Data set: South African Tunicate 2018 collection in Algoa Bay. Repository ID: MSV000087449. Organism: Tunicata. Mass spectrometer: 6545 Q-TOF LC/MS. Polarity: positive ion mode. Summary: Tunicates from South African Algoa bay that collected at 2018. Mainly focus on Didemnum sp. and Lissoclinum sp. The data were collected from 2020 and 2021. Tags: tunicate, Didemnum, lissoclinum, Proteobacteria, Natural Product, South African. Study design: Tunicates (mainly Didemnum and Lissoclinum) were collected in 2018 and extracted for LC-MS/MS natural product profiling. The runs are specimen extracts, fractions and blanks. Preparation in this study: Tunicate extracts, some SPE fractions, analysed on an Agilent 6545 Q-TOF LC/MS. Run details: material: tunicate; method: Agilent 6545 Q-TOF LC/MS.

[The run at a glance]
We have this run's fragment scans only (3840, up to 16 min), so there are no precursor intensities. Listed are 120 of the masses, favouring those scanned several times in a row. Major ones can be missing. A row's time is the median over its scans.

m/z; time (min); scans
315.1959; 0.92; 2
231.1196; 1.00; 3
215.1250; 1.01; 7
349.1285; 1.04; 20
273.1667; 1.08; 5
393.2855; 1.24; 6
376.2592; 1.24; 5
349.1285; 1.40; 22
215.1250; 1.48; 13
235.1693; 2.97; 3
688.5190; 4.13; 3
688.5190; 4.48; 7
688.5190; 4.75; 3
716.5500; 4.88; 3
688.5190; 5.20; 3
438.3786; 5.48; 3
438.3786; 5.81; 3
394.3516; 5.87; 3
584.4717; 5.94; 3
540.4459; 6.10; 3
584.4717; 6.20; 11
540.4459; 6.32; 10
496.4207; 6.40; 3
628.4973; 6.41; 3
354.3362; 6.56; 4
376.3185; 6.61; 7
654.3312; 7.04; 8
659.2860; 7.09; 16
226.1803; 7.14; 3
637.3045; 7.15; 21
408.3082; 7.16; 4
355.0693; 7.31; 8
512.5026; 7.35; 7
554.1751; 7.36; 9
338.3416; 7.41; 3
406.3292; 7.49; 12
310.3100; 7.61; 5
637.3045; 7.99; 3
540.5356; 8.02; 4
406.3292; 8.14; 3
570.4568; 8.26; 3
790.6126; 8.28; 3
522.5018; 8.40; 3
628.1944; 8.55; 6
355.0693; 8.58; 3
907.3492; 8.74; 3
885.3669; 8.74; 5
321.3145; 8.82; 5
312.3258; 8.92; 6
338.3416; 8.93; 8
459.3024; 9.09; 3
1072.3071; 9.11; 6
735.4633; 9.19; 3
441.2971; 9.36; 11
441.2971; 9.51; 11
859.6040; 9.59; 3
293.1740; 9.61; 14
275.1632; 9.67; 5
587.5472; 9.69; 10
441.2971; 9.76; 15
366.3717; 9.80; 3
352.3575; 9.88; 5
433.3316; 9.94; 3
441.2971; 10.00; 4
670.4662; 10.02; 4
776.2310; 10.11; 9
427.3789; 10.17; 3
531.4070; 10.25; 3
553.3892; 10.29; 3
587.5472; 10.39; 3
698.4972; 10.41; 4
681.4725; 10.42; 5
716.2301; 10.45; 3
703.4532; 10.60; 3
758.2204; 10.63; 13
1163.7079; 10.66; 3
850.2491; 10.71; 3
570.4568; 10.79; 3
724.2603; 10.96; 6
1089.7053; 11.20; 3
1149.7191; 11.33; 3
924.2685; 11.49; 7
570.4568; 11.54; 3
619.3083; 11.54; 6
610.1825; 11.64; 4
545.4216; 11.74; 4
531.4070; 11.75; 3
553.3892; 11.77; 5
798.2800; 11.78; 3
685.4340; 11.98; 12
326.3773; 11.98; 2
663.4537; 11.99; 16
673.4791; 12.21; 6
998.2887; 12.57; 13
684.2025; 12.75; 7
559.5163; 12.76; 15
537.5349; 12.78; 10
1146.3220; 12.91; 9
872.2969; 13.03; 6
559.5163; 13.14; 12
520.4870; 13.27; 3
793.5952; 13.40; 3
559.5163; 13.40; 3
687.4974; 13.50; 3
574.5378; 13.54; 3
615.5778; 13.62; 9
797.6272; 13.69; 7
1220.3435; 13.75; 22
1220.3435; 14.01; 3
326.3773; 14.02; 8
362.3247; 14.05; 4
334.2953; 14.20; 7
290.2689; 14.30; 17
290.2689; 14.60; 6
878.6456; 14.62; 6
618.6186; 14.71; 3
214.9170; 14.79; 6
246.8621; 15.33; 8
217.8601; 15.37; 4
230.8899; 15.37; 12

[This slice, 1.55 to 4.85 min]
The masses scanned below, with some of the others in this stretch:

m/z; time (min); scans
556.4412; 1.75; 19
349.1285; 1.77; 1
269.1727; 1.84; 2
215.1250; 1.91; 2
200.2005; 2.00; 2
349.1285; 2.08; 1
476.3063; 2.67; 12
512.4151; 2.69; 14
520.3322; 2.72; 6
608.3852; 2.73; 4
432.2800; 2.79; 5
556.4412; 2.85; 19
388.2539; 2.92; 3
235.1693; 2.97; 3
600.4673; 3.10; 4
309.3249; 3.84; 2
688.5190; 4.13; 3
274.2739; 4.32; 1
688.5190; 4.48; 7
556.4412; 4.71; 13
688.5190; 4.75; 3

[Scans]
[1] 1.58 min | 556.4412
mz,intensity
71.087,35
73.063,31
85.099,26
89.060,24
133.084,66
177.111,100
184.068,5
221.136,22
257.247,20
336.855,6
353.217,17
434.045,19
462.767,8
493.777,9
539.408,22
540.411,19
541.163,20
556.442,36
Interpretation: The ion is C28H62NO9+.

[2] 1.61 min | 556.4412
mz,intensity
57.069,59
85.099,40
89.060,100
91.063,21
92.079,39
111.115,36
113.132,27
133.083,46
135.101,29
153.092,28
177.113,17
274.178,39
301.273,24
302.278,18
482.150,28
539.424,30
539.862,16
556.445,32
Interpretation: C28H62NO9+; most likely C28H58O9 as [M+NH4]+. No structure assigned.

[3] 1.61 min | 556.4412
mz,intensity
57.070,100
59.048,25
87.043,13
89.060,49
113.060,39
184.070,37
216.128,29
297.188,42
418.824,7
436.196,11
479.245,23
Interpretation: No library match. No formula scored well. Fragments with one fitting formula: 113.060 C6H9O2+, 89.060 C4H9O2+, 59.048 C3H7O+, 57.070 C4H9+.

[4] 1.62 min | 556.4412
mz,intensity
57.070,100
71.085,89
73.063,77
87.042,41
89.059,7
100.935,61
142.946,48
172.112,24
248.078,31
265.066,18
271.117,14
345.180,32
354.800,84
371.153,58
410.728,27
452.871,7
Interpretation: Assigned ions: 172.112 C12H14N+, 89.059 C4H9O2+, 71.085 C5H11+, 57.070 C4H9+. The ion is C28H62NO9+.

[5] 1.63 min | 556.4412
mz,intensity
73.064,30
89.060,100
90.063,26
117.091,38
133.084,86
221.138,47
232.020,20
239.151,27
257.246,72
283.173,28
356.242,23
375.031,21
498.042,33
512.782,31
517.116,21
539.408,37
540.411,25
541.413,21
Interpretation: Assigned product ions: 540.411 C27H58NO9+, 221.138 C10H21O5+, 117.091 C6H13O2+, 89.060 C4H9O2+. The ion is C28H62NO9+.

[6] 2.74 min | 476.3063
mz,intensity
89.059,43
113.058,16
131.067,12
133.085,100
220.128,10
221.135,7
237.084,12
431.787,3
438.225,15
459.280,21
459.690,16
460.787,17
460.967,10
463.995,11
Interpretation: Peaks explained: 459.280 C20H43O11+, 133.085 C6H13O3+, 89.059 C4H9O2+. Likely decaethylene glycol, OCCOCCOCCOCCOCCOCCOCCOCCOCCOCCO (C20H42O11, [M+NH4]+).
Candidates for C20H42O11 [M+NH4]+, with the chance of each: decaethylene glycol, OCCOCCOCCOCCOCCOCCOCCOCCOCCOCCO 84%; not listed 16%

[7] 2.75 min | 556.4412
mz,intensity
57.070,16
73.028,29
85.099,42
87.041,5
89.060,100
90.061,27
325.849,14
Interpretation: Tentatively Octaethylene glycol monododecyl ether, CCCCCCCCCCCCOCCOCCOCCOCCOCCOCCOCCOCCO or a related isomer (C28H58O9, [M+NH4]+). Likely class: Organooxygen compounds. This scan alone may not settle the call.

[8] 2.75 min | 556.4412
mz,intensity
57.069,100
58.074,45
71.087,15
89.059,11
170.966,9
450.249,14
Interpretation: Assigned product ions: 89.059 C4H9O2+, 57.069 C4H9+. Tentatively Octaethylene glycol monododecyl ether, CCCCCCCCCCCCOCCOCCOCCOCCOCCOCCOCCOCCO or a related isomer (C28H58O9, [M+NH4]+).
Candidates for C28H58O9 [M+NH4]+, with the chance of each: Octaethylene glycol monododecyl ether, CCCCCCCCCCCCOCCOCCOCCOCCOCCOCCOCCOCCO 46%; not listed 54%

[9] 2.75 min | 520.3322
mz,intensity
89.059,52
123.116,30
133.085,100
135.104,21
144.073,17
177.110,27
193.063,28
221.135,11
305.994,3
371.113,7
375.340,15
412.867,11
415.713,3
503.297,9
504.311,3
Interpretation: The ion is C22H50NO12+. Likely class: Organooxygen compounds.

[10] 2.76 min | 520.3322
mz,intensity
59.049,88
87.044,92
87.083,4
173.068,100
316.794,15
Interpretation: The ion is C22H50NO12+. This scan alone may not settle the call.

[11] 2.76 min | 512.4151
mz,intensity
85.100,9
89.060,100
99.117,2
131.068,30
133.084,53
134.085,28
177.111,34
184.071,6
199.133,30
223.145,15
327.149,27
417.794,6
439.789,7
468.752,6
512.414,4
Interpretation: The ion is C26H58NO8+. This scan alone may not settle the call.
Candidates for C26H54O8 [M+NH4]+, with the chance of each: Dodecylheptaglycol, CCCCCCCCCCCCOCCOCCOCCOCCOCCOCCOCCO 32%; not listed 68%

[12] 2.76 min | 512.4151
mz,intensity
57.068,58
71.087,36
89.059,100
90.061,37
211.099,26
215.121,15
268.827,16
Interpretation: The ion is C26H58NO8+. This scan alone may not settle the call.

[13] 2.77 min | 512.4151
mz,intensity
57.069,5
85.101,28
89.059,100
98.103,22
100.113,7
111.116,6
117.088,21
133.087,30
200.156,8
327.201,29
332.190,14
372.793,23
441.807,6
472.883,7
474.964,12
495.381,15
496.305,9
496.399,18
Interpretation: The ion is C26H58NO8+. This scan alone may not settle the call.

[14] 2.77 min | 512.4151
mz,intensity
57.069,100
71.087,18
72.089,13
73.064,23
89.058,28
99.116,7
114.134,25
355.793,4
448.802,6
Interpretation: Best ion formula, uncertain: C26H58NO8+. This scan alone may not settle the call.
Candidates for C26H54O8 [M+NH4]+, with the chance of each: Dodecylheptaglycol, CCCCCCCCCCCCOCCOCCOCCOCCOCCOCCOCCO 40%; CCCCCCCCCCCCC(O)COCCOCCOCCOCCOCCOCCO 3%; not listed 57%

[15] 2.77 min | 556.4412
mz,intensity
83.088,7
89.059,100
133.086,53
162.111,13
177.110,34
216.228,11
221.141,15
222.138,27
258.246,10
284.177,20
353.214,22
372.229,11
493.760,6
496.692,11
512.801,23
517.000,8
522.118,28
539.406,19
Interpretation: [M+NH4]+ of C28H58O9; probably Octaethylene glycol monododecyl ether, CCCCCCCCCCCCOCCOCCOCCOCCOCCOCCOCCOCCO or a near isomer.

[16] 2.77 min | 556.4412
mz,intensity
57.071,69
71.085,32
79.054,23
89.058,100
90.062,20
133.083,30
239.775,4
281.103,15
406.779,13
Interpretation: The ion is C28H62NO9+. This scan alone may not settle the call.

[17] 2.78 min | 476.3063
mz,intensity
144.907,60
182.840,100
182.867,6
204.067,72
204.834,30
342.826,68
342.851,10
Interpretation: Best ion formula, uncertain: C20H46NO11+. This scan alone may not settle the call. Some main peaks are unassigned, so the spectrum may be mixed.

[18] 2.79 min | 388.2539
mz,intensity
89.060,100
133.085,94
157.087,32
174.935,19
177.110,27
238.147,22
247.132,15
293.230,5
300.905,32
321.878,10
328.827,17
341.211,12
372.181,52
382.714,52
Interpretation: The ion is C16H38NO9+. This scan alone may not settle the call.

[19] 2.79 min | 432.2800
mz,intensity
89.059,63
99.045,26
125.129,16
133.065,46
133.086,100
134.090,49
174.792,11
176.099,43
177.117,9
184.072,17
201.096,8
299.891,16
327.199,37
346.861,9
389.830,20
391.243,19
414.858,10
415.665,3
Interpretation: Best ion formula, uncertain: C18H42NO10+. This scan alone may not settle the call.

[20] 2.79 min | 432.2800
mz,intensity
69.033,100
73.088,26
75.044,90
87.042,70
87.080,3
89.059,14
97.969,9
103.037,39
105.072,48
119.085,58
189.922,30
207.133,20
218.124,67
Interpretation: Best ion formula, uncertain: C18H42NO10+. This scan alone may not settle the call.

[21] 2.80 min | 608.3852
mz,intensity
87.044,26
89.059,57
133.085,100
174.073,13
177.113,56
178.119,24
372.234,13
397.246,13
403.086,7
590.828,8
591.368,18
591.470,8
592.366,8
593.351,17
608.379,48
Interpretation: Fragment formulas: 133.085 C6H13O3+, 89.059 C4H9O2+, 87.044 C4H7O2+. [M+NH4]+ of C26H54O14; probably HO-PEG13-OH, OCCOCCOCCOCCOCCOCCOCCOCCOCCOCCOCCOCCOCCO or a near isomer. Likely class: Organooxygen compounds.
Candidates for C26H54O14 [M+NH4]+, with the chance of each: HO-PEG13-OH, OCCOCCOCCOCCOCCOCCOCCOCCOCCOCCOCCOCCOCCO 38%; not listed 62%

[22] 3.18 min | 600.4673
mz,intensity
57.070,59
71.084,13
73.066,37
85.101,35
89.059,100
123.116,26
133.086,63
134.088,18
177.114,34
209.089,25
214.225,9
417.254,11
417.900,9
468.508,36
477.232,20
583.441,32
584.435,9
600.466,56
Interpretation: The ion is C30H66NO10+. Likely class: Organooxygen compounds.

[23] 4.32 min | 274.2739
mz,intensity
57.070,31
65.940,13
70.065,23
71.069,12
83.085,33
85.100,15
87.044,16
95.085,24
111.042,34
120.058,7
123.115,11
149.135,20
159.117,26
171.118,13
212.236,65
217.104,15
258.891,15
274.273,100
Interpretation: The ion is C16H36NO2+.
Candidates for C16H32O2 [M+NH4]+, with the chance of each: Ethyl myristate, CCCCCCCCCCCCCC(=O)OCC 14%; Octyl octanoate, CCCCCCCCOC(=O)CCCCCCC 3%; not listed 83%

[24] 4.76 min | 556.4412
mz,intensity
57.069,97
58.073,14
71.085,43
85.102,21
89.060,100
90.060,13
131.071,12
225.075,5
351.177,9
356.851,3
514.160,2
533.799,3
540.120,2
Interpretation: [M+NH4]+ of C28H58O9; probably Octaethylene glycol monododecyl ether, CCCCCCCCCCCCOCCOCCOCCOCCOCCOCCOCCOCCO or a near isomer. Likely class: Organooxygen compounds.

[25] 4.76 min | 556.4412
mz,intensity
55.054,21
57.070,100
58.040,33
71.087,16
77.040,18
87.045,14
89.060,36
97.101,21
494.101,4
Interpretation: Peaks explained: 97.101 C7H13+, 89.060 C4H9O2+, 57.070 C4H9+, 55.054 C4H7+. Tentatively Octaethylene glycol monododecyl ether, CCCCCCCCCCCCOCCOCCOCCOCCOCCOCCOCCOCCO or a related isomer (C28H58O9, [M+NH4]+).

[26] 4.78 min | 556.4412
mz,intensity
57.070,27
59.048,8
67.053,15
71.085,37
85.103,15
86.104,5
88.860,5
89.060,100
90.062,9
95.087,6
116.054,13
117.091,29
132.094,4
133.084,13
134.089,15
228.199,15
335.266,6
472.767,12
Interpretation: C28H62NO9+; most likely C28H58O9 as [M+NH4]+. No structure assigned. Likely class: Organooxygen compounds. This scan alone may not settle the call.
Candidates for C28H58O9 [M+NH4]+, with the chance of each: Octaethylene glycol monododecyl ether, CCCCCCCCCCCCOCCOCCOCCOCCOCCOCCOCCOCCO 40%; CCCCCCCCOCCOCCOCCOCCOCCOCCOCCOCCOCCCC 4%; CCCCCCOCCOCCOCCOCCOCCOCCOCCOCCOCCCCCC 4%; not listed 52%

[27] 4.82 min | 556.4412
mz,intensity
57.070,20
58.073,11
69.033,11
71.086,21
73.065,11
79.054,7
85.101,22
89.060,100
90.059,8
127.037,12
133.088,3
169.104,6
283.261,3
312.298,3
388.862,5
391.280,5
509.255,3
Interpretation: [M+NH4]+ of C28H58O9; probably Octaethylene glycol monododecyl ether, CCCCCCCCCCCCOCCOCCOCCOCCOCCOCCOCCOCCO or a near isomer. Likely class: Organooxygen compounds.

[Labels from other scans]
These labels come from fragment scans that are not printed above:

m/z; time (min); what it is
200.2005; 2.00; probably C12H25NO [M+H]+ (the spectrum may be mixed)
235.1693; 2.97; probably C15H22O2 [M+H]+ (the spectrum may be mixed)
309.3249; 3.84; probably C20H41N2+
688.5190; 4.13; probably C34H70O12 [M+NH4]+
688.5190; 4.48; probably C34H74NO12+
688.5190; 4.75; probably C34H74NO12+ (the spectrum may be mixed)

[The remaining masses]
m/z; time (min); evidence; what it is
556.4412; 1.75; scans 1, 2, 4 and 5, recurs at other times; probably C28H58O9 [M+NH4]+ (perhaps background, or a peak's tail)
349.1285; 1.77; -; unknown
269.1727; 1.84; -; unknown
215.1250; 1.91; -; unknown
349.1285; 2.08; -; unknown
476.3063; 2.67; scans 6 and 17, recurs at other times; likely decaethylene glycol, C20H42O11 [M+NH4]+, usually a lab contaminant (perhaps background, or a peak's tail)
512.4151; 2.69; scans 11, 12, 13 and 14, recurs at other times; probably C26H58NO8+ (perhaps background, or a peak's tail)
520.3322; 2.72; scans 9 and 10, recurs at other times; C22H50NO12+ (perhaps background, or a peak's tail)
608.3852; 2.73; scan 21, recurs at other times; likely HO-PEG13-OH or an isomer, C26H54O14 [M+NH4]+, usually a lab contaminant (perhaps background, or a peak's tail)
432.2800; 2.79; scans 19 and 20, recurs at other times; tentatively C18H42NO10+ (perhaps background, or a peak's tail)
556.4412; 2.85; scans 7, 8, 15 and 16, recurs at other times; likely Octaethylene glycol monododecyl ether or an isomer, C28H58O9 [M+NH4]+, usually a lab contaminant (perhaps background, or a peak's tail)
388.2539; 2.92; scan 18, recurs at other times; probably C16H38NO9+ (perhaps background, or a peak's tail)
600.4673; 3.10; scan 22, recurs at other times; C30H66NO10+ (perhaps background, or a peak's tail)
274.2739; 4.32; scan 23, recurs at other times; C16H36NO2+ (perhaps background, or a peak's tail)
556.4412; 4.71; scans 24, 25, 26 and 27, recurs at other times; likely Octaethylene glycol monododecyl ether or an isomer, C28H58O9 [M+NH4]+, usually a lab contaminant (perhaps background, or a peak's tail)